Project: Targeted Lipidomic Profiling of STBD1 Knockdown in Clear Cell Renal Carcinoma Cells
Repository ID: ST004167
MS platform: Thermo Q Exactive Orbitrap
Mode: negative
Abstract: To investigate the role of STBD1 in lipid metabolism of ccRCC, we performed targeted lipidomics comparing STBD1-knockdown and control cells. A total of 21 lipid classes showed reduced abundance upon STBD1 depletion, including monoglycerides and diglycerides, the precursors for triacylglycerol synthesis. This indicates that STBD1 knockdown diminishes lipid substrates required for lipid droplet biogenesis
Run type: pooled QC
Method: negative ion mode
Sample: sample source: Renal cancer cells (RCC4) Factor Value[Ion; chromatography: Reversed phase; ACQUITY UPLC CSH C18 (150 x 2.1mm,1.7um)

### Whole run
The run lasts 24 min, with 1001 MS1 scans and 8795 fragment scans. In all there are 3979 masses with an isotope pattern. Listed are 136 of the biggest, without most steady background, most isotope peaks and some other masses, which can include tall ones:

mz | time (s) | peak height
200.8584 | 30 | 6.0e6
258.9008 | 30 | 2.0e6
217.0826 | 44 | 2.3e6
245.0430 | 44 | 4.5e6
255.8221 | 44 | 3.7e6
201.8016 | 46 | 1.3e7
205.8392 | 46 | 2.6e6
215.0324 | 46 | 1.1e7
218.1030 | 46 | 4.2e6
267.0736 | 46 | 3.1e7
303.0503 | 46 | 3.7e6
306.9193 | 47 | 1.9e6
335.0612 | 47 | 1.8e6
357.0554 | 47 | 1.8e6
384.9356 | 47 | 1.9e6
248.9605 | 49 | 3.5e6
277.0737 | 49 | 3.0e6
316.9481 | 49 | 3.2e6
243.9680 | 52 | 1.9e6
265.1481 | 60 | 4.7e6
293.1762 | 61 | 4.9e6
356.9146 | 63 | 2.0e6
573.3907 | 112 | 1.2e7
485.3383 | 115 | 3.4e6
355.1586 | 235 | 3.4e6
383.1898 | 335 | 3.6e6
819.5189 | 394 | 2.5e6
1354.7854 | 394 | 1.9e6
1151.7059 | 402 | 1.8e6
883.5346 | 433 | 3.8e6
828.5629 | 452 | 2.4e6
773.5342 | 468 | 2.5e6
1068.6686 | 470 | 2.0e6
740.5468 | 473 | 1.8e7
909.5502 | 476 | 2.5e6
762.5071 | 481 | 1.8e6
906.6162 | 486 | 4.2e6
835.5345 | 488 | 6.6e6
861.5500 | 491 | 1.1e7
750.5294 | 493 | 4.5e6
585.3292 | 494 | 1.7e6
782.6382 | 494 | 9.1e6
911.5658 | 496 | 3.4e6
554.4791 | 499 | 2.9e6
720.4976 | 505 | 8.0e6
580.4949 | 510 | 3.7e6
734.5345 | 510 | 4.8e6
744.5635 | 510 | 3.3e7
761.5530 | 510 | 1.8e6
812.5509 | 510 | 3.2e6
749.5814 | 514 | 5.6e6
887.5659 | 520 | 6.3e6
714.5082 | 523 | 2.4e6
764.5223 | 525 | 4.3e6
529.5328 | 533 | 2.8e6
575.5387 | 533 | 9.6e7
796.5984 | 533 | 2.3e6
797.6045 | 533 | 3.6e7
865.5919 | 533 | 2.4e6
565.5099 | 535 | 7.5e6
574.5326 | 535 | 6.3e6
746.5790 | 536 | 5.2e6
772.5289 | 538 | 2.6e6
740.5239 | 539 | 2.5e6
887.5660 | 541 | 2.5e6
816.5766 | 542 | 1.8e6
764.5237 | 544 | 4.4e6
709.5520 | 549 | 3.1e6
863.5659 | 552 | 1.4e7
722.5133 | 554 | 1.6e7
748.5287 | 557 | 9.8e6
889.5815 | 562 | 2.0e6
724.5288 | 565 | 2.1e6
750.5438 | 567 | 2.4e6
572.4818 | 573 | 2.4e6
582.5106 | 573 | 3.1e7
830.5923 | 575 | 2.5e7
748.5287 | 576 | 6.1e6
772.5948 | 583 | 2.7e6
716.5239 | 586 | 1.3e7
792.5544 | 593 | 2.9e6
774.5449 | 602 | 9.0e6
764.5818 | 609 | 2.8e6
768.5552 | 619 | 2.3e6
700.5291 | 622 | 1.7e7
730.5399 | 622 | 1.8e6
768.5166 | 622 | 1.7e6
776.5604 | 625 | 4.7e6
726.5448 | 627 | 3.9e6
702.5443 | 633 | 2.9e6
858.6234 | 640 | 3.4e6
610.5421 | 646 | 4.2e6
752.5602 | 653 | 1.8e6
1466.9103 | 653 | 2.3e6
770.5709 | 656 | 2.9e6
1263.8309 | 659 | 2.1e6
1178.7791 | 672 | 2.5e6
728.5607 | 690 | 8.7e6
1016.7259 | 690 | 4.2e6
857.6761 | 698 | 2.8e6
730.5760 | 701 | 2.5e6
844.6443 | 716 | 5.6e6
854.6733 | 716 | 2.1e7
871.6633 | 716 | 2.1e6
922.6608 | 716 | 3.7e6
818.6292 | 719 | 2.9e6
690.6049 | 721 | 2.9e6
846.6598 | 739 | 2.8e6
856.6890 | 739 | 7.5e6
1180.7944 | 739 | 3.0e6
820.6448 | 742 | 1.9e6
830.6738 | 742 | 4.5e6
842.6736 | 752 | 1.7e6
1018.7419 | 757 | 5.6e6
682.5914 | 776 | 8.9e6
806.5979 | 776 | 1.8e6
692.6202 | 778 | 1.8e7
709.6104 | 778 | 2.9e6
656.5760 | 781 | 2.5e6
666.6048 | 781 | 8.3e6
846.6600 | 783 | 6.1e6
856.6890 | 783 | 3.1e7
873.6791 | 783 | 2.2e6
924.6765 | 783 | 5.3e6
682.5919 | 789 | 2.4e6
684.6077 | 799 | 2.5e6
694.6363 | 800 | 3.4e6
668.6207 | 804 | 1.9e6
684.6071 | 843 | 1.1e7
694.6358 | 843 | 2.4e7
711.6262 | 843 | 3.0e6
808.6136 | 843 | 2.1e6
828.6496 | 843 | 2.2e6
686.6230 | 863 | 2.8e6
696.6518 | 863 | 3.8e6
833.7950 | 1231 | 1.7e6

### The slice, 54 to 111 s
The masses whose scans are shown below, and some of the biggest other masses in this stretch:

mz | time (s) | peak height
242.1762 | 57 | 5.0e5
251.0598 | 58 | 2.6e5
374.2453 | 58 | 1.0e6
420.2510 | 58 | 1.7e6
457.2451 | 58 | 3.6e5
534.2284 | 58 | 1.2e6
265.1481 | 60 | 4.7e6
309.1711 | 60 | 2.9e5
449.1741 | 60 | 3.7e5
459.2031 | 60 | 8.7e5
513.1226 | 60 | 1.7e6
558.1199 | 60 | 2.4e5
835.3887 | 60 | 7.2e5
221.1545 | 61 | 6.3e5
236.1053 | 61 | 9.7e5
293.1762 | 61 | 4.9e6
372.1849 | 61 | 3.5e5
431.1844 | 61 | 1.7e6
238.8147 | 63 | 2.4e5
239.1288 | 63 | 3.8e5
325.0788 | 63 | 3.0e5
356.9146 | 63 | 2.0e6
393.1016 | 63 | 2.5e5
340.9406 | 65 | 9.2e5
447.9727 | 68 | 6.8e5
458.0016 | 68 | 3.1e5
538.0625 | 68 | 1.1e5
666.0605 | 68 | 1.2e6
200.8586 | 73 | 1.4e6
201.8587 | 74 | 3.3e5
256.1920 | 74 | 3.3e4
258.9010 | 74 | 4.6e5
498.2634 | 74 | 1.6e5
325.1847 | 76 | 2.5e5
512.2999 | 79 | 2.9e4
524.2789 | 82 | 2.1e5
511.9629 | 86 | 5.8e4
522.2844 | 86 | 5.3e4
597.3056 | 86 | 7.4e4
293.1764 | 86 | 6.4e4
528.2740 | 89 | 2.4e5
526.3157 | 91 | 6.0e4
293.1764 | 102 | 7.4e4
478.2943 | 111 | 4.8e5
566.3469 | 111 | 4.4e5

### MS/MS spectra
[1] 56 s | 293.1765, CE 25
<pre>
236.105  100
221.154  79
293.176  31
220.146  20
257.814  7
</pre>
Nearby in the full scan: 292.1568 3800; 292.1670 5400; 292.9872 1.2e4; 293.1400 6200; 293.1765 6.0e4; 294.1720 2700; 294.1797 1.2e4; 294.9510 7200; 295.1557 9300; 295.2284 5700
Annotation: Ion C17H25O4-, likely [M-H]- of C17H26O4; structure open. (p = 0.99).
Peak formulas, by exact mass: 220.146 C14H20O2-•; 221.154 C14H21O2- loss of C3H4O2; 236.105 C13H16O4-•; 293.176 precursor
Candidates for C17H26O4 [M-H]-, with the chance of each: CC(C)(C)C1=CC(O)(CCC(=O)O)C=C(C(C)(C)C)C1=O (0.37); CCOC(=O)C1=CC(O)(C(C)(C)C)C(=O)C(C(C)(C)C)=C1 (0.04); (3,5-ditert-butyl-4-hydroxyphenyl) 3-hydroxypropanoate, CC(C)(C)c1cc(OC(=O)CCO)cc(C(C)(C)C)c1O (0.04); none of these (0.55)

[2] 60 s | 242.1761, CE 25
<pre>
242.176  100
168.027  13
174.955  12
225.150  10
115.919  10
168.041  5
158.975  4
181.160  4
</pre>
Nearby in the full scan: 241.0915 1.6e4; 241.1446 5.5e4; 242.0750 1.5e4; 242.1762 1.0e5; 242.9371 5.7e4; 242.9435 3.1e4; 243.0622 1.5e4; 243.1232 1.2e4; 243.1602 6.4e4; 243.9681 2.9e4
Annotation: Ion C13H24NO3-, likely [M-H]- of C13H25NO3; structure open.

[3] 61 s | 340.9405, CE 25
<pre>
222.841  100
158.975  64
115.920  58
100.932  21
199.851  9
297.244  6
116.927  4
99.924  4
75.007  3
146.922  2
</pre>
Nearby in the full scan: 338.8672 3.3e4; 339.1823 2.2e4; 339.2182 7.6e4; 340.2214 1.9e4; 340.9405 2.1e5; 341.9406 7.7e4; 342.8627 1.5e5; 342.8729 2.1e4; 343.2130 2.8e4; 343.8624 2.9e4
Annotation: Reads as inorganic or metal-containing ion. (p = 0.80)

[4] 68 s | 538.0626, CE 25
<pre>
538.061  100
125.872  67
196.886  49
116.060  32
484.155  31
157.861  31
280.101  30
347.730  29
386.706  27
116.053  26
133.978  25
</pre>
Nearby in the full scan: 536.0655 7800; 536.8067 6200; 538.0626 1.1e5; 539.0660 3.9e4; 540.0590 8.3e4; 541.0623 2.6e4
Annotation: Reads as inorganic or metal-containing ion. (p = 0.65)

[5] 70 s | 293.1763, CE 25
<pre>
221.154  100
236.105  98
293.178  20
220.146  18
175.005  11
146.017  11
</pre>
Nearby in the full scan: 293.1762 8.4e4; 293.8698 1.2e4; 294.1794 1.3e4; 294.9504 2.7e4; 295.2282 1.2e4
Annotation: Ion C17H25O4-, likely [M-H]- of C17H26O4; structure open. (p = 0.98).
Peak formulas, by exact mass: 220.146 C14H20O2-•; 221.154 C14H21O2- loss of C3H4O2; 236.105 C13H16O4-•; 293.178 precursor
Candidates for C17H26O4 [M-H]-, with the chance of each: CC(C)(C)C1=CC(O)(CCC(=O)O)C=C(C(C)(C)C)C1=O (0.36); CCOC(=O)C1=CC(O)(C(C)(C)C)C(=O)C(C(C)(C)C)=C1 (0.04); (3,5-ditert-butyl-4-hydroxyphenyl) 3-hydroxypropanoate, CC(C)(C)c1cc(OC(=O)CCO)cc(C(C)(C)C)c1O (0.04); none of these (0.56)

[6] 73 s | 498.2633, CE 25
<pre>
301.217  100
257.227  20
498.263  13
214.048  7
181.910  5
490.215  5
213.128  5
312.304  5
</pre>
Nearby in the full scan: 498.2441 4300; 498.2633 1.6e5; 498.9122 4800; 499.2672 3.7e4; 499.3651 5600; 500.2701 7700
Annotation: lysophosphatidylethanolamine; LPE 20:5; C25H42NO7P; [M-H]-.
Peak formulas, by exact mass: 213.128 C15H17O-; 214.048 C5H13NO6P-; 257.227 C19H29-; 301.217 C20H29O2-; 498.263 precursor

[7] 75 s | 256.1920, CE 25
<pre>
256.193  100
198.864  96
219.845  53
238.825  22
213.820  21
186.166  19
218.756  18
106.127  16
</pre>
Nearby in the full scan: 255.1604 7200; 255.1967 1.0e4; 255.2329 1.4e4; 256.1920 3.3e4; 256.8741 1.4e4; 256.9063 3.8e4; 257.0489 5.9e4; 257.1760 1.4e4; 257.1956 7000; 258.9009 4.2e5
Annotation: Tentative composition C14H26NO3-. Much of the strong signal is not assigned to this ion.

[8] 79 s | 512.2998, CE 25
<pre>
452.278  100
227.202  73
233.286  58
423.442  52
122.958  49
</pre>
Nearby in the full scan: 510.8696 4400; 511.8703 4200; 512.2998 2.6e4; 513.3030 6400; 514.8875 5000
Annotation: lysophosphatidylcholine; LPC 14:0; C22H46NO7P; [M+HCOO]-.
Peak formulas, by exact mass: 227.202 C14H27O2-; 452.278 C21H43NO7P- loss of C2H4O2

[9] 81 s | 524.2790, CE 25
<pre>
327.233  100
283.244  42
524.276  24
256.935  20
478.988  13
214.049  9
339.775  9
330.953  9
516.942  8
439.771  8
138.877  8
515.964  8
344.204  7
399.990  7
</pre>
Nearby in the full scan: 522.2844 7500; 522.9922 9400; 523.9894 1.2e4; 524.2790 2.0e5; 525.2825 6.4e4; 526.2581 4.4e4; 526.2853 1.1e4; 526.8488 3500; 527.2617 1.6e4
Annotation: Level 3: LPE 22:6 | C27H44NO7P | [M-H]-.
Peak formulas, by exact mass: 214.049 C5H13NO6P-; 283.244 C21H31-; 327.233 C22H31O2-; 524.276 precursor

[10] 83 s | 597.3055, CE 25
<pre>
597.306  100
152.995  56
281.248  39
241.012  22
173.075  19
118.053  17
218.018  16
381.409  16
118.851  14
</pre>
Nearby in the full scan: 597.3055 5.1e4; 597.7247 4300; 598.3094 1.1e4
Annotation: Level 3: LPI 18:1 | C27H51O12P | [M-H]-. The chain is known only by its carbons and double bonds.
Peak formulas, by exact mass: 152.995 C3H6O5P-; 241.012 C6H10O8P-; 281.248 C18H33O2-; 597.306 precursor

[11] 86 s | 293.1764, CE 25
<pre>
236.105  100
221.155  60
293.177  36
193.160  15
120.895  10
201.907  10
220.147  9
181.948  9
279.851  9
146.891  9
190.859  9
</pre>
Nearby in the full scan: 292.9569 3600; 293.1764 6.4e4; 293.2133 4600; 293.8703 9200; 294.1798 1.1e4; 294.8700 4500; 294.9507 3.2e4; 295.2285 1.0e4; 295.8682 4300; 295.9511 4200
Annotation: Ion C17H25O4-, likely [M-H]- of C17H26O4; structure open. (p = 0.95).
Peak formulas, by exact mass: 193.160 C13H21O-; 221.155 C14H21O2- loss of C3H4O2; 236.105 C13H16O4-•; 293.177 precursor
Candidates for C17H26O4 [M-H]-, with the chance of each: CC(C)(C)C1=CC(O)(CCC(=O)O)C=C(C(C)(C)C)C1=O (0.35); CCOC(=O)C1=CC(O)(C(C)(C)C)C(=O)C(C(C)(C)C)=C1 (0.04); (3,5-ditert-butyl-4-hydroxyphenyl) 3-hydroxypropanoate, CC(C)(C)c1cc(OC(=O)CCO)cc(C(C)(C)C)c1O (0.04); none of these (0.57)

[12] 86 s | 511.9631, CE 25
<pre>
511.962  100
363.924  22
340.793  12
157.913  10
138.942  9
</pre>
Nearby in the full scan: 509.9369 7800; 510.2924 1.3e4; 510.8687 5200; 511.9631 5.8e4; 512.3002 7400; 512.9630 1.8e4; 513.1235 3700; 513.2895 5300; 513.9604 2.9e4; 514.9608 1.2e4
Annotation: Reads as inorganic or metal-containing ion. (p = 0.65)

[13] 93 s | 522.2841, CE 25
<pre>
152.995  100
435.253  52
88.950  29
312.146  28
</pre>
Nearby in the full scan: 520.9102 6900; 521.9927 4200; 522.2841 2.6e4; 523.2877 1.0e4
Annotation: Ion formula C24H45NO9P-; adduct and structure open. (p = 0.92).
Peak formulas, by exact mass: 152.995 C3H6O5P-; 312.146 C15H22NO6-; 435.253 C21H40O7P- loss of C3H5NO2

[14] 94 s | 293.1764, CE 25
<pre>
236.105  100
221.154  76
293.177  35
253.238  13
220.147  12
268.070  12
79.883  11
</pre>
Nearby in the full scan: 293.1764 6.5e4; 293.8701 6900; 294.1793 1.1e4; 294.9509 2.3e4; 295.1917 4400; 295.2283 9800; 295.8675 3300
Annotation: Ion C17H25O4-, likely [M-H]- of C17H26O4; structure open. (p = 0.97).
Peak formulas, by exact mass: 220.147 C14H20O2-•; 221.154 C14H21O2- loss of C3H4O2; 236.105 C13H16O4-•; 293.177 precursor
Candidates for C17H26O4 [M-H]-, with the chance of each: CC(C)(C)C1=CC(O)(CCC(=O)O)C=C(C(C)(C)C)C1=O (0.36); CCOC(=O)C1=CC(O)(C(C)(C)C)C(=O)C(C(C)(C)C)=C1 (0.04); (3,5-ditert-butyl-4-hydroxyphenyl) 3-hydroxypropanoate, CC(C)(C)c1cc(OC(=O)CCO)cc(C(C)(C)C)c1O (0.04); none of these (0.56)

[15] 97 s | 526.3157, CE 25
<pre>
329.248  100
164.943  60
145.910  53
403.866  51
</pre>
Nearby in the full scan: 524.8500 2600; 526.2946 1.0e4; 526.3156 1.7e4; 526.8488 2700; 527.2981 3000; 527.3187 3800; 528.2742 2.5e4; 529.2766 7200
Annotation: Tentative composition C24H49NO9P-. A better scan would help confirm this. Much of the strong signal is not assigned to this ion.

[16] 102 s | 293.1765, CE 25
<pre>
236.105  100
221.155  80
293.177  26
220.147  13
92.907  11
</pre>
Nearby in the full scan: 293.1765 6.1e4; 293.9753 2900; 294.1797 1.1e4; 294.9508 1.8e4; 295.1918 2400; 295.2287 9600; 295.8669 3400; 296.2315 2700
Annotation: Ion C17H25O4-, likely [M-H]- of C17H26O4; structure open. (p = 0.99).
Peak formulas, by exact mass: 220.147 C14H20O2-•; 221.155 C14H21O2- loss of C3H4O2; 236.105 C13H16O4-•; 293.177 precursor
Candidates for C17H26O4 [M-H]-, with the chance of each: CC(C)(C)C1=CC(O)(CCC(=O)O)C=C(C(C)(C)C)C1=O (0.37); CCOC(=O)C1=CC(O)(C(C)(C)C)C(=O)C(C(C)(C)C)=C1 (0.04); (3,5-ditert-butyl-4-hydroxyphenyl) 3-hydroxypropanoate, CC(C)(C)c1cc(OC(=O)CCO)cc(C(C)(C)C)c1O (0.04); none of these (0.55)

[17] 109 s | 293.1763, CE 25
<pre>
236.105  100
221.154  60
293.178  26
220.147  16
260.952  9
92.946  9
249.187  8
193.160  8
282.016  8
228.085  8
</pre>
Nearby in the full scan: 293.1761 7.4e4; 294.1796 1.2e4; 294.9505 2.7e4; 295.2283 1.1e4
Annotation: Ion C17H25O4-, likely [M-H]- of C17H26O4; structure open. (p = 0.96).
Peak formulas, by exact mass: 193.160 C13H21O-; 220.147 C14H20O2-•; 221.154 C14H21O2- loss of C3H4O2; 236.105 C13H16O4-•; 293.178 precursor
Candidates for C17H26O4 [M-H]-, with the chance of each: CC(C)(C)C1=CC(O)(CCC(=O)O)C=C(C(C)(C)C)C1=O (0.36); CCOC(=O)C1=CC(O)(C(C)(C)C)C(=O)C(C(C)(C)C)=C1 (0.04); (3,5-ditert-butyl-4-hydroxyphenyl) 3-hydroxypropanoate, CC(C)(C)c1cc(OC(=O)CCO)cc(C(C)(C)C)c1O (0.04); none of these (0.56)

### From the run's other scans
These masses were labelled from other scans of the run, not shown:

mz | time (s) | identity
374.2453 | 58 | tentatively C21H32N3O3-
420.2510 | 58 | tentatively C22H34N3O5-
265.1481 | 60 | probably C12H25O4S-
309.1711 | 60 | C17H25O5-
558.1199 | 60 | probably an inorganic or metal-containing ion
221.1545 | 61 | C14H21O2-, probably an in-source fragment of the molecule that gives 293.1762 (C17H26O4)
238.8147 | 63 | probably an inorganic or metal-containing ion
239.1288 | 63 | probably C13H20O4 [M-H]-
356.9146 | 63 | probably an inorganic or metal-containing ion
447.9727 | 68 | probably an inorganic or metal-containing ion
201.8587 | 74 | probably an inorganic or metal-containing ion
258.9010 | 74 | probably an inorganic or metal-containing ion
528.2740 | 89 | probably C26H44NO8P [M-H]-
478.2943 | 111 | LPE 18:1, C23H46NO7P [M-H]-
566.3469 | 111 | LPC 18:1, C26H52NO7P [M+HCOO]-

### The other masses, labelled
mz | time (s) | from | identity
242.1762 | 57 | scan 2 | probably C13H25NO3 [M-H]-
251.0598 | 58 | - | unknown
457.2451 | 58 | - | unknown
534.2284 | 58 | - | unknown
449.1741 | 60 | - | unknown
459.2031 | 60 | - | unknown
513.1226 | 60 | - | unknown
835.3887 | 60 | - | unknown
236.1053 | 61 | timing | probably an in-source fragment of the molecule that gives 293.1762 (C17H26O4)
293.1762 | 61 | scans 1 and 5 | probably C17H26O4 [M-H]-
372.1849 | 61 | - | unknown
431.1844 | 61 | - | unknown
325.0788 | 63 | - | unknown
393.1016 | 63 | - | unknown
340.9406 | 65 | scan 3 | probably an inorganic or metal-containing ion
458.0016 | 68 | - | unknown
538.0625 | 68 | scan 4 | probably an inorganic or metal-containing ion
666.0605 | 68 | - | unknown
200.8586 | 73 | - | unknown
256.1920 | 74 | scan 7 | tentatively C14H26NO3- (the spectrum may be mixed)
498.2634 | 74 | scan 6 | LPE 20:5, C25H42NO7P [M-H]-
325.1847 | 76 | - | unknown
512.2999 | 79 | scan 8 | LPC 14:0, C22H46NO7P [M+HCOO]-
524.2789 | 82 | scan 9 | LPE 22:6, C27H44NO7P [M-H]-
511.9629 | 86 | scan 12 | probably an inorganic or metal-containing ion
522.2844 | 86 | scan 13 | C24H45NO9P-
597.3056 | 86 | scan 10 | LPI 18:1, C27H51O12P [M-H]-
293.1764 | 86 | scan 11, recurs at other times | probably C17H26O4 [M-H]- (perhaps background, or a peak's tail)
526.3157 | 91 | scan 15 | tentatively C24H49NO9P- (the spectrum may be mixed)
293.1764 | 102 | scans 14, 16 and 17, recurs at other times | probably C17H26O4 [M-H]- (perhaps background, or a peak's tail)

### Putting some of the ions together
- At 61 s, 3 masses probably come from one molecule, C17H26O4: 293.1762 [M-H]-, 221.1545 fragment and 236.1053 fragment.